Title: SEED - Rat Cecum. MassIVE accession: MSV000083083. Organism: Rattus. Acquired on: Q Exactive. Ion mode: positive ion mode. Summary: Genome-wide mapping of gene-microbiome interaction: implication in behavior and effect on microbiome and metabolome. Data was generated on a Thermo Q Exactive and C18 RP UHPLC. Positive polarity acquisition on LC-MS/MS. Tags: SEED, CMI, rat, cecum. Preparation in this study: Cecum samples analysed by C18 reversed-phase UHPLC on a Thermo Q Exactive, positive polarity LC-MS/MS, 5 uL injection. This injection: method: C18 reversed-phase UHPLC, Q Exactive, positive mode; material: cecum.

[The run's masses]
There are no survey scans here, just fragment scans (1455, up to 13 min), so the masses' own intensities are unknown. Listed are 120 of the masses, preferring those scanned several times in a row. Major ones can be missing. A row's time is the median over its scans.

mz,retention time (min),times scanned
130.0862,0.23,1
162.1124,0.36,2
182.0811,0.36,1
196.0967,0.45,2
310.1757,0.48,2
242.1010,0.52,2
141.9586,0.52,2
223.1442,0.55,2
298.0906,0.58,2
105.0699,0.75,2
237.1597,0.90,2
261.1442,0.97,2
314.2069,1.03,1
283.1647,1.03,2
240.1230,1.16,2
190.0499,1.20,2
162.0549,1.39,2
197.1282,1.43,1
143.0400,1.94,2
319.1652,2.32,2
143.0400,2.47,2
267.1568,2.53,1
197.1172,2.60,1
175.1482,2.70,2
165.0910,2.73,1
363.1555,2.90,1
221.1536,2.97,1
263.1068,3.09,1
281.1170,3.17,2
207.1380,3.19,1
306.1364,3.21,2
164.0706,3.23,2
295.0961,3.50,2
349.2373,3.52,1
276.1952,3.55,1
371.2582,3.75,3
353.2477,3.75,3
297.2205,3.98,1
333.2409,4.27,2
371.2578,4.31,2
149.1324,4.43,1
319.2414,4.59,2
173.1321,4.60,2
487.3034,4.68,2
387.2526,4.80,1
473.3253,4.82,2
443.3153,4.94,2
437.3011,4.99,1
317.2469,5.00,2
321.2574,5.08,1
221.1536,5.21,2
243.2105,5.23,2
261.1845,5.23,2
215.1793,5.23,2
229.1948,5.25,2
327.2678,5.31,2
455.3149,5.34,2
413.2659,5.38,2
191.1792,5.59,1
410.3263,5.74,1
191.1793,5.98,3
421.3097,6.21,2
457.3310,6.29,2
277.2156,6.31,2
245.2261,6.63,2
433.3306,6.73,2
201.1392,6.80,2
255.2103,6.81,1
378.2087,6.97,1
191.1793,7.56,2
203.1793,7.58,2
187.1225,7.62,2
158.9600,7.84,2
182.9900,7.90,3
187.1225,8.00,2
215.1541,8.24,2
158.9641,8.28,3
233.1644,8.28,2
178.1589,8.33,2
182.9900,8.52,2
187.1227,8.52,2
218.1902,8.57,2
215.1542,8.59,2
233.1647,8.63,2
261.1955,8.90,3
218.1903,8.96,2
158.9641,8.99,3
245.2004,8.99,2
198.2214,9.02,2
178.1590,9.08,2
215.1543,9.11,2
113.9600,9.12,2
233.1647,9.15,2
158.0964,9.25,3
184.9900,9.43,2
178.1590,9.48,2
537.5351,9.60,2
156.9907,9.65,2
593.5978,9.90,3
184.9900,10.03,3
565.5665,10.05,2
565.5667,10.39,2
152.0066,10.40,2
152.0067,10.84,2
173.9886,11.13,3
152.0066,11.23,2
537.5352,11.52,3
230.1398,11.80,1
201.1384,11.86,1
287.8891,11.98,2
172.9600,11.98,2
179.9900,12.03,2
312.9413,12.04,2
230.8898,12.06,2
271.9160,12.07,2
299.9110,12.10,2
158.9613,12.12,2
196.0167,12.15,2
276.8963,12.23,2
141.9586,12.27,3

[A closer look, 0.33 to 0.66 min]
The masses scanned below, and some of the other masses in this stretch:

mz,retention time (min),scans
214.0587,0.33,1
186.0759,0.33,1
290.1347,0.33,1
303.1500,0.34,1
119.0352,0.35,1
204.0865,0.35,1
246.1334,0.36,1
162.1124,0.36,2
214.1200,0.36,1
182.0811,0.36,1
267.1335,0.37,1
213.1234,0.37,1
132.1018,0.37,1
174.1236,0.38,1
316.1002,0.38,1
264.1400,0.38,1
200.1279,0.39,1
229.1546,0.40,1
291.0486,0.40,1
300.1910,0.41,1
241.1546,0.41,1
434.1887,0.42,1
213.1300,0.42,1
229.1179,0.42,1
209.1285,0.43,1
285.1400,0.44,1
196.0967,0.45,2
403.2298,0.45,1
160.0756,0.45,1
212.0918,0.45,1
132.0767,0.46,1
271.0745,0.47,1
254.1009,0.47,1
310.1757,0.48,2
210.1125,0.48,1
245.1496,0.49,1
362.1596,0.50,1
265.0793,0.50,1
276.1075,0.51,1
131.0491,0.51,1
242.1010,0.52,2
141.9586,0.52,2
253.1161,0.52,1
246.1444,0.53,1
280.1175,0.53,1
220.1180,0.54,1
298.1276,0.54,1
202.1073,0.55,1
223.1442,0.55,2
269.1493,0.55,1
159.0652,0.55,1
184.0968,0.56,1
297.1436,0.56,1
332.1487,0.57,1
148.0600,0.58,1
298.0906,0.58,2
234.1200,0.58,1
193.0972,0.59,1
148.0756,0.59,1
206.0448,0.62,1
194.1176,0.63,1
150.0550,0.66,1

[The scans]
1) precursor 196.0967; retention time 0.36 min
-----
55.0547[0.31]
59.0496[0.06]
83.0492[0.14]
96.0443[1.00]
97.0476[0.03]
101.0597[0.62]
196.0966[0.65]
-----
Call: The ion is C10H14NO3+. Estimated probability 0.99.
Fragment ions: 55.0547 = C4H7+ (loss of C6H7NO3) | 59.0496 = C3H7O+ (loss of C7H7NO2) | 83.0492 = C5H7O+ (loss of C5H7NO2) | 96.0443 = C5H6NO+ (loss of C5H8O2) | 101.0597 = C5H9O2+ (loss of C5H5NO) | 196.0966 = C10H14NO3+ precursor

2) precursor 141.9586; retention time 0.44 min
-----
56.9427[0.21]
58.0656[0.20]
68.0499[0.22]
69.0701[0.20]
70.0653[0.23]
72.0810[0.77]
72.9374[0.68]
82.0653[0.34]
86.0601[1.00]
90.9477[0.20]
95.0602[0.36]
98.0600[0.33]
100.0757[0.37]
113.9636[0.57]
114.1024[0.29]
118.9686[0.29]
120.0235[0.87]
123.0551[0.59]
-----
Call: Likely iron adduct ion: FeC3H4NO2+. This scan alone may not settle the call. Estimated probability 0.94.

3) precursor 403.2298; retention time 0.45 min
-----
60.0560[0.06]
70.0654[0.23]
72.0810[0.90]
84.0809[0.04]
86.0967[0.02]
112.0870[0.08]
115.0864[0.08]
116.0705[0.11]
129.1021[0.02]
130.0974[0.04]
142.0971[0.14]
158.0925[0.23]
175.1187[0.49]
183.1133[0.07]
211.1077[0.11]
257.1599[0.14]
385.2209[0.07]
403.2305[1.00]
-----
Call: Likely formula C16H30N6O6 ([M+H]+, ion C16H31N6O6+). Estimated probability 0.99. Class: Polypeptides.
Fragment ions: 70.0654 = C4H8N+ | 72.0810 = C4H10N+ | 84.0809 = C5H10N+ | 112.0870 = C5H10N3+ | 115.0864 = C5H11N2O+ | 116.0705 = C5H10NO2+ | 142.0971 = C6H12N3O+ | 158.0925 = C6H12N3O2+ | 175.1187 = C6H15N4O2+ | 183.1133 = C9H15N2O2+ | 211.1077 = C10H15N2O3+ (loss of C6H16N4O3) | 257.1599 = C11H21N4O3+ (loss of C5H10N2O3) | 403.2305 = C16H31N6O6+ precursor

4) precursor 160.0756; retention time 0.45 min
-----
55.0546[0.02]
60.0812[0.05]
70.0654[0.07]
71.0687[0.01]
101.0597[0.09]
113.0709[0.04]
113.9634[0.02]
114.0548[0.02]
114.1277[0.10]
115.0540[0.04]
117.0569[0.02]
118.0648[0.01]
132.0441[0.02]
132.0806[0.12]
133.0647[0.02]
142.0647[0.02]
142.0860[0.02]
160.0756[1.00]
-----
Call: Likely formula C10H9NO ([M+H]+, ion C10H10NO+).

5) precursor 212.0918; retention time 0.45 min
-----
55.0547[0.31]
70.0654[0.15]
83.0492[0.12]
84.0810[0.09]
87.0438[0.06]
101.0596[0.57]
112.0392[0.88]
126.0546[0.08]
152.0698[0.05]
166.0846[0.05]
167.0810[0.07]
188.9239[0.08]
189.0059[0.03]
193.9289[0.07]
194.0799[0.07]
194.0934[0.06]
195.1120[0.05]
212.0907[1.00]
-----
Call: The ion is C10H14NO4+. Estimated probability 0.99.
Fragment ions: 55.0547 = C4H7+ (loss of C6H7NO4) | 70.0654 = C4H8N+ (loss of C6H6O4) | 83.0492 = C5H7O+ (loss of C5H7NO3) | 84.0810 = C5H10N+ (loss of C5H4O4) | 87.0438 = C4H7O2+ (loss of C6H7NO2) | 101.0596 = C5H9O2+ (loss of C5H5NO2) | 112.0392 = C5H6NO2+ (loss of C5H8O2) | 126.0546 = C6H8NO2+ (loss of C4H6O2) | 152.0698 = C8H10NO2+ (loss of C2H4O2) | 212.0907 = C10H14NO4+ precursor

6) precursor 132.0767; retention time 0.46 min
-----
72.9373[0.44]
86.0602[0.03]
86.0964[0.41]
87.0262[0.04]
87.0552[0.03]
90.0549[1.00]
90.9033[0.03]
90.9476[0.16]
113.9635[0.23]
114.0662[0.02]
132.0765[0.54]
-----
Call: Likely Creatine, CN(CC(=O)O)C(=N)N (C4H9N3O2, [M+H]+).

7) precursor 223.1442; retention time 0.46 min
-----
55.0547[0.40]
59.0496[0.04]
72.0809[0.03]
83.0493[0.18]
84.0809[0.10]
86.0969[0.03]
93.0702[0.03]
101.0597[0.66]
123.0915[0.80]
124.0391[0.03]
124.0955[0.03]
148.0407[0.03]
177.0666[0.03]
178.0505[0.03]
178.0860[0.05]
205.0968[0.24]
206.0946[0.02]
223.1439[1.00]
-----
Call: Ion formula probably C12H19N2O2+. Estimated probability 0.64.
Fragment ions: 55.0547 = C4H7+ (loss of C8H12N2O2) | 59.0496 = C3H7O+ (loss of C9H12N2O) | 83.0493 = C5H7O+ (loss of C7H12N2O) | 84.0809 = C5H10N+ (loss of C7H9NO2) | 101.0597 = C5H9O2+ (loss of C7H10N2) | 123.0915 = C7H11N2+ (loss of C5H8O2) | 124.0391 = C6H6NO2+ (loss of C6H13N) | 178.0860 = C10H12NO2+ (loss of C2H7N) | 223.1439 = C12H19N2O2+ precursor

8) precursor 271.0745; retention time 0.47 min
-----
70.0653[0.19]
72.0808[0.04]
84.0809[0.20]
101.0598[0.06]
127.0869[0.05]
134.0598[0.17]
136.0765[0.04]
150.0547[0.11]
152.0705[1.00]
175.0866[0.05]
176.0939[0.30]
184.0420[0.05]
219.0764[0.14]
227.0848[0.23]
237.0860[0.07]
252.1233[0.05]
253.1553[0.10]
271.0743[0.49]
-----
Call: Ion formula probably C11H15N2O4S+. Estimated probability 0.72.
Fragment ions: 70.0653 = C4H8N+ | 72.0808 = C4H10N+ (loss of C7H5NO4S) | 84.0809 = C5H10N+ (loss of C6H5NO4S) | 101.0598 = C5H9O2+ (loss of C6H6N2O2S) | 127.0869 = C6H11N2O+ (loss of C5H4O3S) | 134.0598 = C8H8NO+ (loss of C3H7NO3S) | 136.0765 = C8H10NO+ (loss of C3H5NO3S) | 150.0547 = C8H8NO2+ (loss of C3H7NO2S) | 152.0705 = C8H10NO2+ (loss of C3H5NO2S) | 175.0866 = C10H11N2O+ (loss of CH4O3S) | 176.0939 = C10H12N2O+• | 184.0420 = C8H10NO2S+ (loss of C3H5NO2) | 219.0764 = C11H11N2O3+ | 227.0848 = C10H15N2O2S+ (loss of CO2) | 237.0860 = C11H13N2O4+ (loss of H2S) | 271.0743 = C11H15N2O4S+ precursor
Structure candidates for C11H14N2O4S [M+H]+, most likely first: Cc1ncc(CO)c(C2NC(C(=O)O)CS2)c1O, p=0.33 | other, p=0.67

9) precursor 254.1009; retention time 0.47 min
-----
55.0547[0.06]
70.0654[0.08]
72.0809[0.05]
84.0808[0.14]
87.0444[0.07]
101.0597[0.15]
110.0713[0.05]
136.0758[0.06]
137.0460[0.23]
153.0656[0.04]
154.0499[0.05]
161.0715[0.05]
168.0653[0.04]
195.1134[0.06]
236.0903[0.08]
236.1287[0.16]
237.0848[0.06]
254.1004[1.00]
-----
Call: Ion formula probably C10H17NNaO5+. Another ion of the same compound would help confirm this.

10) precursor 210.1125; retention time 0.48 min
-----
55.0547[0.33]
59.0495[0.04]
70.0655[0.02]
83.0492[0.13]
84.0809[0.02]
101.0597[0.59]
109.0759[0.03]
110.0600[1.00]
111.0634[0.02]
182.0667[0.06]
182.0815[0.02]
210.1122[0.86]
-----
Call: The ion is C11H16NO3+. Estimated probability 0.99.
Fragment ions: 55.0547 = C4H7+ (loss of C7H9NO3) | 59.0495 = C3H7O+ (loss of C8H9NO2) | 83.0492 = C5H7O+ (loss of C6H9NO2) | 101.0597 = C5H9O2+ (loss of C6H7NO) | 110.0600 = C6H8NO+ (loss of C5H8O2) | 210.1122 = C11H16NO3+ precursor
Structure candidates for C11H15NO3 [M+H]+, most likely first: 5-(4-methyl-2-oxo-1-pyridinyl)pentanoic acid, Cc1ccn(CCCCC(=O)O)c(=O)c1, p=0.06 | 5-(3-methyl-2-oxo-1-pyridinyl)pentanoic acid, Cc1cccn(CCCCC(=O)O)c1=O, p=0.04 | other, p=0.90

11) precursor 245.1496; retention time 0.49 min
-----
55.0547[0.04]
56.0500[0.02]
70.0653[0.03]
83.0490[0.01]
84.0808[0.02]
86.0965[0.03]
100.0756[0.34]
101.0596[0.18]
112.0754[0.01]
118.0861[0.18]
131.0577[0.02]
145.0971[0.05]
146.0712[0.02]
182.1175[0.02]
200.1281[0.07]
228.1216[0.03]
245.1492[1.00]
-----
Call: The ion is C11H21N2O4+. Estimated probability 1.00. Class: Carboxylic acids and derivatives.
Fragment ions: 55.0547 = C4H7+ (loss of C7H14N2O4) | 56.0500 = C3H6N+ (loss of C8H15NO4) | 70.0653 = C4H8N+ (loss of C7H13NO4) | 84.0808 = C5H10N+ (loss of C6H11NO4) | 86.0965 = C5H12N+ (loss of C6H9NO4) | 100.0756 = C5H10NO+ (loss of C6H11NO3) | 101.0596 = C5H9O2+ (loss of C6H12N2O2) | 118.0861 = C5H12NO2+ (loss of C6H9NO2) | 145.0971 = C6H13N2O2+ (loss of C5H8O2) | 182.1175 = C10H16NO2+ (loss of CH5NO2) | 200.1281 = C10H18NO3+ (loss of CH3NO) | 245.1492 = C11H21N2O4+ precursor

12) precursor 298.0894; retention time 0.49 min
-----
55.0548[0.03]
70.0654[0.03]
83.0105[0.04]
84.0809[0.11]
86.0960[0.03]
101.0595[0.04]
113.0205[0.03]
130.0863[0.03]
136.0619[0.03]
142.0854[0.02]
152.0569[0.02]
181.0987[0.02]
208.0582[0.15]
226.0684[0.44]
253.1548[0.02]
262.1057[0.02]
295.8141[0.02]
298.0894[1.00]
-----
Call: Likely formula C11H17NO7 ([M+Na]+, ion C11H17NNaO7+). Estimated probability 0.71.
Fragment ions: 55.0548 = C4H7+ | 70.0654 = C4H8N+ | 83.0105 = C2H4NaO2+ | 84.0809 = C5H10N+ | 86.0960 = C5H12N+ | 101.0595 = C5H9O2+ (loss of C6H8NNaO5) | 113.0205 = C3H6NaO3+ (loss of C8H11NO4) | 130.0863 = C6H12NO2+ (loss of C5H5NaO5) | 142.0854 = C7H12NO2+ (loss of C4H5NaO5) | 208.0582 = C8H11NNaO4+ (loss of C3H6O3) | 226.0684 = C8H13NNaO5+ (loss of C3H4O2) | 298.0894 = C11H17NNaO7+ precursor
Structure candidates for C11H17NO7 [M+Na]+, most likely first: CC(O)=NC1C2OCC(O2)C(O)C1OC(C)C(=O)O, p=0.14 | other, p=0.86

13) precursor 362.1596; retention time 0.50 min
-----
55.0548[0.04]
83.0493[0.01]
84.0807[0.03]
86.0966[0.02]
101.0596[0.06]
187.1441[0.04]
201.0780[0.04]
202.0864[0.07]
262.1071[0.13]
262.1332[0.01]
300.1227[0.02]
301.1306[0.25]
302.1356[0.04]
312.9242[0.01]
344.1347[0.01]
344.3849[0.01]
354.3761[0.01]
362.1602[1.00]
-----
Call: Candidate ion formulas, none certain: C19H24NO6+, score 0.81. Under C19H24NO6+: assigned product ions: 300.1227 C17H18NO4+, 262.1071 C14H16NO4+, 202.0864 C12H12NO2+, 101.0596 C5H9O2+, 83.0493 C5H7O+, 55.0548 C4H7+.

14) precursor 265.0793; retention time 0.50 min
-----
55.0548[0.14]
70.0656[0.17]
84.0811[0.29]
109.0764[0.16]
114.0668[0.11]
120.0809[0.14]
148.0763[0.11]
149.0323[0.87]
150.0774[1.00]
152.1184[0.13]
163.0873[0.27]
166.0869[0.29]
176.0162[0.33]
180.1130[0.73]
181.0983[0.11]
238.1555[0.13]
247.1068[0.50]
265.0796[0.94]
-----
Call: The ion is C10H14N2NaO5+.

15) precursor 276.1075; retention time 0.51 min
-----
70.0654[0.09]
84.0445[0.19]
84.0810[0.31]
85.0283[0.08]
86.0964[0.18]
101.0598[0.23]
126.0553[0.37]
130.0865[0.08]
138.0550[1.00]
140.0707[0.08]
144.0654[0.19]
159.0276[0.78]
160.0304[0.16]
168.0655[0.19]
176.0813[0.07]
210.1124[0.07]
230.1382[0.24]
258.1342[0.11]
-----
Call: [M+H-H2O]+ of C11H19NO8; best candidate, uncertain: N-Acetylmuramic Acid, CC(=O)NC1C(O)OC(CO)C(O)C1OC(C)C(=O)O. Estimated probability 0.69. Class: Organooxygen compounds.
Fragment ions: 70.0654 = C4H8N+ | 84.0445 = C4H6NO+ (loss of C7H12O6) | 84.0810 = C5H10N+ (loss of C6H8O7) | 85.0283 = C4H5O2+ (loss of C7H13NO5) | 86.0964 = C5H12N+ (loss of C6H6O7) | 101.0598 = C5H9O2+ (loss of C6H9NO5) | 126.0553 = C6H8NO2+ (loss of C5H10O5) | 130.0865 = C6H12NO2+ (loss of C5H6O5) | 138.0550 = C7H8NO2+ (loss of C4H10O5) | 140.0707 = C7H10NO2+ (loss of C4H8O5) | 144.0654 = C6H10NO3+ (loss of C5H8O4) | 168.0655 = C8H10NO3+ (loss of C3H8O4)
Structure candidates, most likely first: N-Acetylmuramic Acid, CC(=O)NC1C(O)OC(CO)C(O)C1OC(C)C(=O)O as [M+H-H2O]+, p=0.69 | CC(O)=NC1C2OCC(O2)C(O)C1OC(C)C(=O)O as [M+H]+, p=0.17 | other, p=0.14

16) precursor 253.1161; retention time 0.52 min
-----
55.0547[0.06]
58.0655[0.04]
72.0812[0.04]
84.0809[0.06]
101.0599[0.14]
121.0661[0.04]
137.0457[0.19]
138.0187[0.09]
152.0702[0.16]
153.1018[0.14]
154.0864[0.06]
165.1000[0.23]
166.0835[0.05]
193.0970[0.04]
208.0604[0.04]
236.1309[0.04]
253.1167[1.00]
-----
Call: [M+Na]+ of C10H18N2O4; best candidate, uncertain: N,N'-Diacetyl-lysine, CC(=O)NCCCCC(NC(C)=O)C(=O)O. Estimated probability 0.59.
Fragment ions: 55.0547 = C4H7+ (loss of C6H11N2NaO4) | 58.0655 = C3H8N+ (loss of C7H10NNaO4) | 72.0812 = C4H10N+ (loss of C6H8NNaO4) | 84.0809 = C5H10N+ (loss of C5H8NNaO4) | 101.0599 = C5H9O2+ (loss of C5H9N2NaO2) | 138.0187 = C6H4NO3+ | 152.0702 = C8H10NO2+ | 153.1018 = C8H13N2O+ (loss of C2H5NaO3) | 154.0864 = C8H12NO2+ (loss of C2H6NNaO2) | 165.1000 = C7H14N2NaO+ (loss of C3H4O3) | 166.0835 = C7H13NNaO2+ (loss of C3H5NO2) | 193.0970 = C10H13N2O2+ | 253.1167 = C10H18N2NaO4+ precursor
Structure candidates for C10H18N2O4 [M+Na]+, most likely first: N,N'-Diacetyl-lysine, CC(=O)NCCCCC(NC(C)=O)C(=O)O, p=0.59 | other, p=0.41

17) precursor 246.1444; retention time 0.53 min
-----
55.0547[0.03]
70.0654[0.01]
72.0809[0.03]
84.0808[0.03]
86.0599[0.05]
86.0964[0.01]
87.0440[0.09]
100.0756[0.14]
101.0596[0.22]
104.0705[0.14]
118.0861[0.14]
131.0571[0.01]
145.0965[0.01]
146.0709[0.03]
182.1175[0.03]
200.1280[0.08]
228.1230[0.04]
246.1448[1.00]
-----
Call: The ion is C10H20N3O4+. Estimated probability 0.97.
Fragment ions: 55.0547 = C4H7+ (loss of C6H13N3O4) | 70.0654 = C4H8N+ (loss of C6H12N2O4) | 72.0809 = C4H10N+ (loss of C6H10N2O4) | 84.0808 = C5H10N+ (loss of C5H10N2O4) | 86.0599 = C4H8NO+ (loss of C6H12N2O3) | 86.0964 = C5H12N+ (loss of C5H8N2O4) | 87.0440 = C4H7O2+ (loss of C6H13N3O2) | 100.0756 = C5H10NO+ (loss of C5H10N2O3) | 101.0596 = C5H9O2+ (loss of C5H11N3O2) | 104.0705 = C4H10NO2+ (loss of C6H10N2O2) | 118.0861 = C5H12NO2+ (loss of C5H8N2O2) | 145.0965 = C6H13N2O2+ (loss of C4H7NO2) | 146.0709 = C8H8N3+ | 246.1448 = C10H20N3O4+ precursor

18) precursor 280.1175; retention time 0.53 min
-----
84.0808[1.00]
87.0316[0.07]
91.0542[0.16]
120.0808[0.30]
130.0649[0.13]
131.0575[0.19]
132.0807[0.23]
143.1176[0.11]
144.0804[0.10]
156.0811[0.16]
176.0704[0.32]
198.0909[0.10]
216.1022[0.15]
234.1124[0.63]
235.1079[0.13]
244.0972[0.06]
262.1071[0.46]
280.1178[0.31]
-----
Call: The ion is C14H18NO5+. Estimated probability 0.93.
Fragment ions: 84.0808 = C5H10N+ (loss of C9H8O5) | 91.0542 = C7H7+ (loss of C7H11NO5) | 120.0808 = C8H10N+ (loss of C6H8O5) | 130.0649 = C9H8N+ (loss of C5H10O5) | 132.0807 = C9H10N+ (loss of C5H8O5) | 144.0804 = C10H10N+ (loss of C4H8O5) | 156.0811 = C11H10N+ (loss of C3H8O5) | 176.0704 = C10H10NO2+ (loss of C4H8O3) | 198.0909 = C13H12NO+ | 216.1022 = C13H14NO2+ (loss of CH2O2 + H2O) | 234.1124 = C13H16NO3+ (loss of CH2O2) | 244.0972 = C14H14NO3+ (loss of 2 H2O) | 262.1071 = C14H16NO4+ (loss of H2O) | 280.1178 = C14H18NO5+ precursor

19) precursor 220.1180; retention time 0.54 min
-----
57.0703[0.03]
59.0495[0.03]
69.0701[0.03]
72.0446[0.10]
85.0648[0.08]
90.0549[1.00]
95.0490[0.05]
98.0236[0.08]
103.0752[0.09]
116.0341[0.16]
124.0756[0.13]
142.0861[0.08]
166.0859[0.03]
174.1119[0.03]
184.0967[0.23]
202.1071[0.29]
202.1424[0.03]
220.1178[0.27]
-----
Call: [M+H]+ of pantothenic acid (C9H17NO5); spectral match. CC(C)(CO)C(O)C(=O)NCCC(=O)O. Class: Organooxygen compounds.
Fragment ions: 57.0703 = C4H9+ (loss of C5H9NO5) | 59.0495 = C3H7O+ (loss of C6H11NO4) | 69.0701 = C5H9+ (loss of C4H9NO5) | 72.0446 = C3H6NO+ (loss of C6H12O4) | 85.0648 = C5H9O+ (loss of C4H9NO4) | 90.0549 = C3H8NO2+ (loss of C6H10O3) | 95.0490 = C6H7O+ | 98.0236 = C4H4NO2+ | 103.0752 = C5H11O2+ (*C(O)C(C)(C)CO) | 116.0341 = C4H6NO3+ (*C(=O)NCCC(=O)O) | 124.0756 = C7H10NO+ | 142.0861 = C7H12NO2+ (loss of C2H6O3) | 166.0859 = C9H12NO2+ (loss of 3 H2O) | 174.1119 = C8H16NO3+ (loss of CH2O2) | 184.0967 = C9H14NO3+ (loss of 2 H2O) | 202.1071 = C9H16NO4+ (loss of H2O) | 220.1178 = C9H18NO5+ precursor

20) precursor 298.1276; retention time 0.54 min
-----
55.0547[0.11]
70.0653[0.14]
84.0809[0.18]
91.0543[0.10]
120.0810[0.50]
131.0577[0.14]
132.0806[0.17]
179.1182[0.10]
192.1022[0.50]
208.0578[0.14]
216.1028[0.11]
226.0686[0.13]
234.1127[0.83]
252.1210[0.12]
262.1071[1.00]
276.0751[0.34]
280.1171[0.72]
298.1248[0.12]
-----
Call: Likely formula C14H19NO6 ([M+H]+, ion C14H20NO6+). Estimated probability 0.88. Class: Carboxylic acids and derivatives.
Fragment ions: 55.0547 = C4H7+ | 70.0653 = C4H8N+ | 84.0809 = C5H10N+ | 91.0543 = C7H7+ | 120.0810 = C8H10N+ (loss of C6H10O6) | 132.0806 = C9H10N+ (loss of C5H10O6) | 192.1022 = C11H14NO2+ (loss of C3H6O4) | 216.1028 = C13H14NO2+ | 234.1127 = C13H16NO3+ (loss of CH2O2 + H2O) | 262.1071 = C14H16NO4+ (loss of 2 H2O) | 280.1171 = C14H18NO5+ (loss of H2O)
Structure candidates for C14H19NO6 [M+H]+, most likely first: O=C(O)C(Cc1ccccc1)NCC(=O)C(O)C(O)CO, p=0.22 | O=C(O)C(Cc1ccccc1)NCC1(O)OCC(O)C1O, p=0.18 | O=CC(NC(Cc1ccccc1)C(=O)O)C(O)C(O)CO (in silico), p=0.03 | other, p=0.57

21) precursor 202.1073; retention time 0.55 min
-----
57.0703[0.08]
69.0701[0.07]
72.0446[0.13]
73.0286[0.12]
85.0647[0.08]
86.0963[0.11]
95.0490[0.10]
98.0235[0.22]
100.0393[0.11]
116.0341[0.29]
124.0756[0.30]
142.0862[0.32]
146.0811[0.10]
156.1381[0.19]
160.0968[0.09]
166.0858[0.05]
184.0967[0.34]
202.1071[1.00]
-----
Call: Elutes with scan 19, and together they fit one molecule, C9H17NO5, as [M+H]+ there and [M+H-H2O]+ here. The ion is then C9H16NO4+.
Fragment ions: 57.0703 = C4H9+ (loss of C5H7NO4) | 69.0701 = C5H9+ (loss of C4H7NO4) | 72.0446 = C3H6NO+ (loss of C6H10O3) | 73.0286 = C3H5O2+ (loss of C6H11NO2) | 85.0647 = C5H9O+ (loss of C4H7NO3) | 86.0963 = C5H12N+ (loss of C4H4O4) | 95.0490 = C6H7O+ (loss of C3H9NO3) | 98.0235 = C4H4NO2+ (loss of C5H12O2) | 100.0393 = C4H6NO2+ (loss of C5H10O2) | 116.0341 = C4H6NO3+ (loss of C5H10O) | 124.0756 = C7H10NO+ (loss of C2H6O3) | 142.0862 = C7H12NO2+ (loss of C2H4O2) | 146.0811 = C6H12NO3+ (loss of C3H4O) | 160.0968 = C7H14NO3+ (loss of C2H2O) | 166.0858 = C9H12NO2+ (loss of 2 H2O) | 184.0967 = C9H14NO3+ (loss of H2O) | 202.1071 = C9H16NO4+ precursor

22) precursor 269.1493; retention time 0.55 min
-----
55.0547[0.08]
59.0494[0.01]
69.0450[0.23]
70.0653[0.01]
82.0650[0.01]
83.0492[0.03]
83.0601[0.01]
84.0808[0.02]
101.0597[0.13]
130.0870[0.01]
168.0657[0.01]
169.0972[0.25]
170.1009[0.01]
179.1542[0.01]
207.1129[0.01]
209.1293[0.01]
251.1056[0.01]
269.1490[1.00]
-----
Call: Ion formula probably C13H21N2O4+. Another ion of the same compound would help confirm this. Estimated probability 0.83.
Fragment ions: 55.0547 = C4H7+ | 69.0450 = C3H5N2+ | 83.0492 = C5H7O+ (loss of C8H14N2O3) | 84.0808 = C5H10N+ (loss of C8H11NO4) | 101.0597 = C5H9O2+ (loss of C8H12N2O2) | 169.0972 = C8H13N2O2+ (loss of C5H8O2) | 207.1129 = C11H15N2O2+ (loss of C2H6O2) | 269.1490 = C13H21N2O4+ precursor

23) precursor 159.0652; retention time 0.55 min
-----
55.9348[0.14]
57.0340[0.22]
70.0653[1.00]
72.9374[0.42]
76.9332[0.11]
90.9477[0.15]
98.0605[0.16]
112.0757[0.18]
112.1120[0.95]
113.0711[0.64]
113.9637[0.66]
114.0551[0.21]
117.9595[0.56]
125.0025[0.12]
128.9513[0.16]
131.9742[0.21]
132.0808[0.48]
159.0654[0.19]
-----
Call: Small ions: 114.0551 C5H8NO2+, 113.0711 C5H9N2O+, 98.0605 C5H8NO+, 57.0340 C3H5O+.

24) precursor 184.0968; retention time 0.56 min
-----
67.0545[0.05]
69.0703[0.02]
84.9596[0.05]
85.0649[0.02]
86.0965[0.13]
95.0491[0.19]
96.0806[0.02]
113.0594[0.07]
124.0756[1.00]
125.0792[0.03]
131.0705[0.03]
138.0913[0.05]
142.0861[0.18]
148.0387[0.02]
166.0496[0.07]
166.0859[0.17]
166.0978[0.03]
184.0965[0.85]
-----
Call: Elutes with scan 19, and the two masses fit one molecule, C9H17NO5, as [M+H]+ there and [M+H-2H2O]+ here. The ion is then C9H14NO3+.
Fragment ions: 67.0545 = C5H7+ (loss of C4H7NO3) | 86.0965 = C5H12N+ (loss of C4H2O3) | 95.0491 = C6H7O+ (loss of C3H7NO2) | 113.0594 = C6H9O2+ (loss of C3H5NO) | 124.0756 = C7H10NO+ (loss of C2H4O2) | 138.0913 = C8H12NO+ (loss of CH2O2) | 142.0861 = C7H12NO2+ (loss of C2H2O) | 166.0859 = C9H12NO2+ (loss of H2O) | 184.0965 = C9H14NO3+ precursor

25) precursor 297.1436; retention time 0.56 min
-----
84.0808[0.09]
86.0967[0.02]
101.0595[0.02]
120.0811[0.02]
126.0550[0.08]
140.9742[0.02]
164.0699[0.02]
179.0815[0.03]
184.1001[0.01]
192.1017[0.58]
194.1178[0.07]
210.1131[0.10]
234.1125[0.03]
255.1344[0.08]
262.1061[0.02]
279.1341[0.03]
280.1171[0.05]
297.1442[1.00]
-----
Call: Likely formula C14H20N2O5 ([M+H]+, ion C14H21N2O5+). Estimated probability 0.95. Class: Carboxylic acids and derivatives.
Fragment ions: 84.0808 = C5H10N+ | 86.0967 = C5H12N+ | 126.0550 = C6H8NO2+ (loss of C8H13NO3) | 179.0815 = C9H11N2O2+ (loss of C5H10O3) | 192.1017 = C11H14NO2+ (loss of C3H7NO3) | 194.1178 = C11H16NO2+ (loss of C3H5NO3) | 210.1131 = C11H16NO3+ (loss of C3H5NO2) | 234.1125 = C13H16NO3+ (loss of CH5NO2) | 255.1344 = C12H19N2O4+ (loss of C2H2O) | 279.1341 = C14H19N2O4+ (loss of H2O) | 280.1171 = C14H18NO5+ (loss of NH3) | 297.1442 = C14H21N2O5+ precursor
Structure candidates for C14H20N2O5 [M+H]+, most likely first: CC(=O)NC(CCCCn1cc(O)c(=O)cc1C)C(=O)O (in silico), p=0.07 | CC(=O)NC(CCCCn1ccc(=O)c(O)c1C)C(=O)O (in silico), p=0.05 | CC(=O)NC(CCCCNCC(=O)c1ccco1)C(=O)O (in silico), p=0.04 | other, p=0.84

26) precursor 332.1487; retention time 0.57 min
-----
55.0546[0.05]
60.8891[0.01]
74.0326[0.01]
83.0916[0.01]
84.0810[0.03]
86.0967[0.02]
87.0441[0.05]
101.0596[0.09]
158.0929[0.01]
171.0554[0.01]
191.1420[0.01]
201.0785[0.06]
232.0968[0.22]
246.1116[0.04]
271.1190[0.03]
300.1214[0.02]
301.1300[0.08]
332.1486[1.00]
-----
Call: Ion formula probably C18H22NO5+. This scan alone may not settle the call. Estimated probability 0.82.
Fragment ions: 55.0546 = C4H7+ | 84.0810 = C5H10N+ | 86.0967 = C5H12N+ | 87.0441 = C4H7O2+ | 101.0596 = C5H9O2+ | 191.1420 = C13H19O+ (loss of C5H3NO4) | 201.0785 = C12H11NO2+• | 232.0968 = C13H14NO3+ (loss of C5H8O2) | 246.1116 = C14H16NO3+ (loss of C4H6O2) | 301.1300 = C17H19NO4+• | 332.1486 = C18H22NO5+ precursor
Structure candidates for C18H21NO5 [M+H]+, most likely first: Undulatine, COc1c2c(cc3c1OCO3)C13CCN(C2)C1CC(OC)C1OC13, p=0.24 | other, p=0.76

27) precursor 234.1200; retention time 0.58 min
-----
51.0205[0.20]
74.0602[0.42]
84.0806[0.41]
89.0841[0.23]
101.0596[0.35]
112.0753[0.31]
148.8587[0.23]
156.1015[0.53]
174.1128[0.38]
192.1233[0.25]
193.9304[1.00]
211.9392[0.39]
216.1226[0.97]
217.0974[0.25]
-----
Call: Small ions: 174.1128 C8H16NO3+, 156.1015 C8H14NO2+, 101.0596 C5H9O2+, 84.0806 C5H10N+, 74.0602 C3H8NO+.

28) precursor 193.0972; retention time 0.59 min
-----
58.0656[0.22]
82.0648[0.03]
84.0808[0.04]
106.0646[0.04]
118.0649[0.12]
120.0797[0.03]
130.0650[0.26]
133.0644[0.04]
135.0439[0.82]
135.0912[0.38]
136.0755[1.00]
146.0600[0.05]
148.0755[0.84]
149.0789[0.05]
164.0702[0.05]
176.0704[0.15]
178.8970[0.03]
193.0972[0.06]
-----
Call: The ion is C10H13N2O2+. Estimated probability 0.97.
Fragment ions: 58.0656 = C3H8N+ (loss of C7H5NO2) | 118.0649 = C8H8N+ (loss of C2H5NO2) | 130.0650 = C9H8N+ (loss of CH5NO2) | 135.0439 = C8H7O2+ (loss of C2H6N2) | 135.0912 = C8H11N2+ (loss of C2H2O2) | 136.0755 = C8H10NO+ (loss of C2H3NO) | 146.0600 = C9H8NO+ (loss of CH5NO) | 148.0755 = C9H10NO+ (loss of CH3NO) | 164.0702 = C9H10NO2+ (loss of CH3N) | 176.0704 = C10H10NO2+ (loss of NH3) | 193.0972 = C10H13N2O2+ precursor

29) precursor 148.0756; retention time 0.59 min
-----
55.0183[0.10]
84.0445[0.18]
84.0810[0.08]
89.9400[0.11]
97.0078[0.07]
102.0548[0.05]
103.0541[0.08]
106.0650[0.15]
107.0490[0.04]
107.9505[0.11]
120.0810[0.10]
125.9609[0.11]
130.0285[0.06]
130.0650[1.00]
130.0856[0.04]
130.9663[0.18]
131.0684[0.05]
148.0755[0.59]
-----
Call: The ion is C9H10NO+. Possibly formed in the source. Estimated probability 1.00.
Fragment ions: 55.0183 = C3H3O+ (loss of C6H7N) | 84.0445 = C4H6NO+ (loss of C5H4) | 103.0541 = C8H7+ (loss of CH3NO) | 106.0650 = C7H8N+ (loss of C2H2O) | 107.0490 = C7H7O+ (loss of C2H3N) | 120.0810 = C8H10N+ (loss of CO) | 130.0650 = C9H8N+ (loss of H2O) | 148.0755 = C9H10NO+ precursor

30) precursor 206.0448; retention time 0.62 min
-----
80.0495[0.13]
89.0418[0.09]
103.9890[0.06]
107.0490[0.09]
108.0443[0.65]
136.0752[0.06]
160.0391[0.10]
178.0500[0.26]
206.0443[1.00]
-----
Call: Ion formula probably C10H8NO4+. Estimated probability 0.88.
Fragment ions: 107.0490 = C7H7O+ (loss of C3HNO3) | 108.0443 = C6H6NO+ (loss of C4H2O3) | 160.0391 = C9H6NO2+ (loss of CH2O2) | 178.0500 = C9H8NO3+ (loss of CO) | 206.0443 = C10H8NO4+ precursor
Structure candidates for C10H7NO4 [M+H]+, most likely first: xanthurenic acid, O=C(O)c1cc(O)c2cccc(O)c2n1, p=0.41 | other, p=0.59

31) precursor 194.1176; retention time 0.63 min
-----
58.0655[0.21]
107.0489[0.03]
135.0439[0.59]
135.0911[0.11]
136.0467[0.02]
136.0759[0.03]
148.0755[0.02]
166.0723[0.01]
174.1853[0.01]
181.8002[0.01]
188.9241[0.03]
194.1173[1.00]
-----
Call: [M]+ of C11H16NO2; best candidate, uncertain: (4-carboxyphenyl)methyl-trimethylazanium, C[N+](C)(C)Cc1ccc(C(=O)O)cc1. Estimated probability 0.56.
Fragment ions: 58.0655 = C3H8N+ (loss of C8H8O2) | 107.0489 = C7H7O+ (loss of C4H9NO) | 135.0439 = C8H7O2+ (loss of C3H9N) | 136.0759 = C8H10NO+ (loss of C3H6O) | 194.1173 = C11H16NO2+ precursor
Structure candidates for C11H16NO2 [M]+, most likely first: (4-carboxyphenyl)methyl-trimethylazanium, C[N+](C)(C)Cc1ccc(C(=O)O)cc1, p=0.56 | (3-carboxyphenyl)methyl-trimethylazanium, C[N+](C)(C)Cc1cccc(C(=O)O)c1, p=0.06 | other, p=0.38

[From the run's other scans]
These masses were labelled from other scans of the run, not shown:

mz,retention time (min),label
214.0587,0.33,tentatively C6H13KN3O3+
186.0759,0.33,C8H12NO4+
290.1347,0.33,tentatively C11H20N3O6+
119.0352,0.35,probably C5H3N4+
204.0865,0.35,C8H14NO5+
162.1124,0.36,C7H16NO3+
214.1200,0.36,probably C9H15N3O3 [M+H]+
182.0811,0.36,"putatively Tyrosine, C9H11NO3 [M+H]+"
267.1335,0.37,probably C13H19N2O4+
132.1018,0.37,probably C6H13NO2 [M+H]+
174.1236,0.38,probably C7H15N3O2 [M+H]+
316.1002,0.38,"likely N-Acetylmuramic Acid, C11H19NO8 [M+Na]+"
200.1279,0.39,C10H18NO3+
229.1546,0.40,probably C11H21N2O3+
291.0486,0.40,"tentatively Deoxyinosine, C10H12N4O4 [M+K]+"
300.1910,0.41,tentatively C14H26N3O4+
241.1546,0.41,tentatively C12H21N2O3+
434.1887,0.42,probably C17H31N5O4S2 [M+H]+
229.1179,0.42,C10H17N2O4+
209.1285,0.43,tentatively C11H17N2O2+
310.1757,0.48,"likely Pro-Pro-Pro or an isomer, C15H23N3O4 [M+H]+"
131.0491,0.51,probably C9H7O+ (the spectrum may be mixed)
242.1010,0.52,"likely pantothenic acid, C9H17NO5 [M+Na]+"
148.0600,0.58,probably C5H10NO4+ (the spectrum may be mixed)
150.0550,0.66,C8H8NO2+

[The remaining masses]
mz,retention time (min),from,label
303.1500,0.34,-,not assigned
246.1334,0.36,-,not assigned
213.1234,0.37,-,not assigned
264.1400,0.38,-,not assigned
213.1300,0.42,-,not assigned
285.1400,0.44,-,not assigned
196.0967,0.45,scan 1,C10H14NO3+
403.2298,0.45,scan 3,probably C16H30N6O6 [M+H]+
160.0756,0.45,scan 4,probably C10H9NO [M+H]+
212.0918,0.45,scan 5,C10H14NO4+
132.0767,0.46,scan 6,"likely Creatine, C4H9N3O2 [M+H]+"
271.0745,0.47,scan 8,tentatively C11H15N2O4S+
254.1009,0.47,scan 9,tentatively C10H17NNaO5+
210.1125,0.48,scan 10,C11H16NO3+
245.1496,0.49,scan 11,C11H21N2O4+
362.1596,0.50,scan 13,not assigned
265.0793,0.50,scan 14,probably C10H14N2NaO5+
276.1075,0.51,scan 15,"tentatively N-Acetylmuramic Acid, C11H19NO8 [M+H-H2O]+"
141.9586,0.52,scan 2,probably an iron adduct ion
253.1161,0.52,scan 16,"tentatively N,N'-Diacetyl-lysine, C10H18N2O4 [M+Na]+"
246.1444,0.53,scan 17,C10H20N3O4+
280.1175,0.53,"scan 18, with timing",probably [M+H-NH3]+ of the molecule that gives 297.1436 (C14H20N2O5)
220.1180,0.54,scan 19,"putatively pantothenic acid, C9H17NO5 [M+H]+"
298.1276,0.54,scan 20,probably C14H19NO6 [M+H]+
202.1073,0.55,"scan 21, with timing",probably [M+H-H2O]+ of the molecule that gives 220.1180 (putatively pantothenic acid)
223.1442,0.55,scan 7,tentatively C12H19N2O2+
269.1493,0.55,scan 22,tentatively C13H21N2O4+
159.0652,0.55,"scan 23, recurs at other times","not assigned (perhaps background, or a peak's tail)"
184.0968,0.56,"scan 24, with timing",probably [M+H-2H2O]+ of the molecule that gives 220.1180 (putatively pantothenic acid)
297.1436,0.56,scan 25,probably C14H20N2O5 [M+H]+
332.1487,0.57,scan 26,tentatively C18H22NO5+
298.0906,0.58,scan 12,probably C11H17NO7 [M+Na]+
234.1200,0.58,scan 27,not assigned
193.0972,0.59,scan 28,C10H13N2O2+
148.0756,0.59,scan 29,C9H10NO+
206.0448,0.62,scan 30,tentatively C10H8NO4+
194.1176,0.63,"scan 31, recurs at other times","tentatively (4-carboxyphenyl)methyl-trimethylazanium, C11H16NO2 [M]+, usually a lab contaminant (perhaps background, or a peak's tail)"

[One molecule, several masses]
- At 0.54 min, 3 masses probably come from one molecule, putatively pantothenic acid (C9H17NO5): 220.1180 [M+H]+, 202.1073 [M+H-H2O]+ and 184.0968 [M+H-2H2O]+.
- At 0.56 min, 2 masses probably come from one molecule, C14H20N2O5: 297.1436 [M+H]+ and 280.1175 [M+H-NH3]+.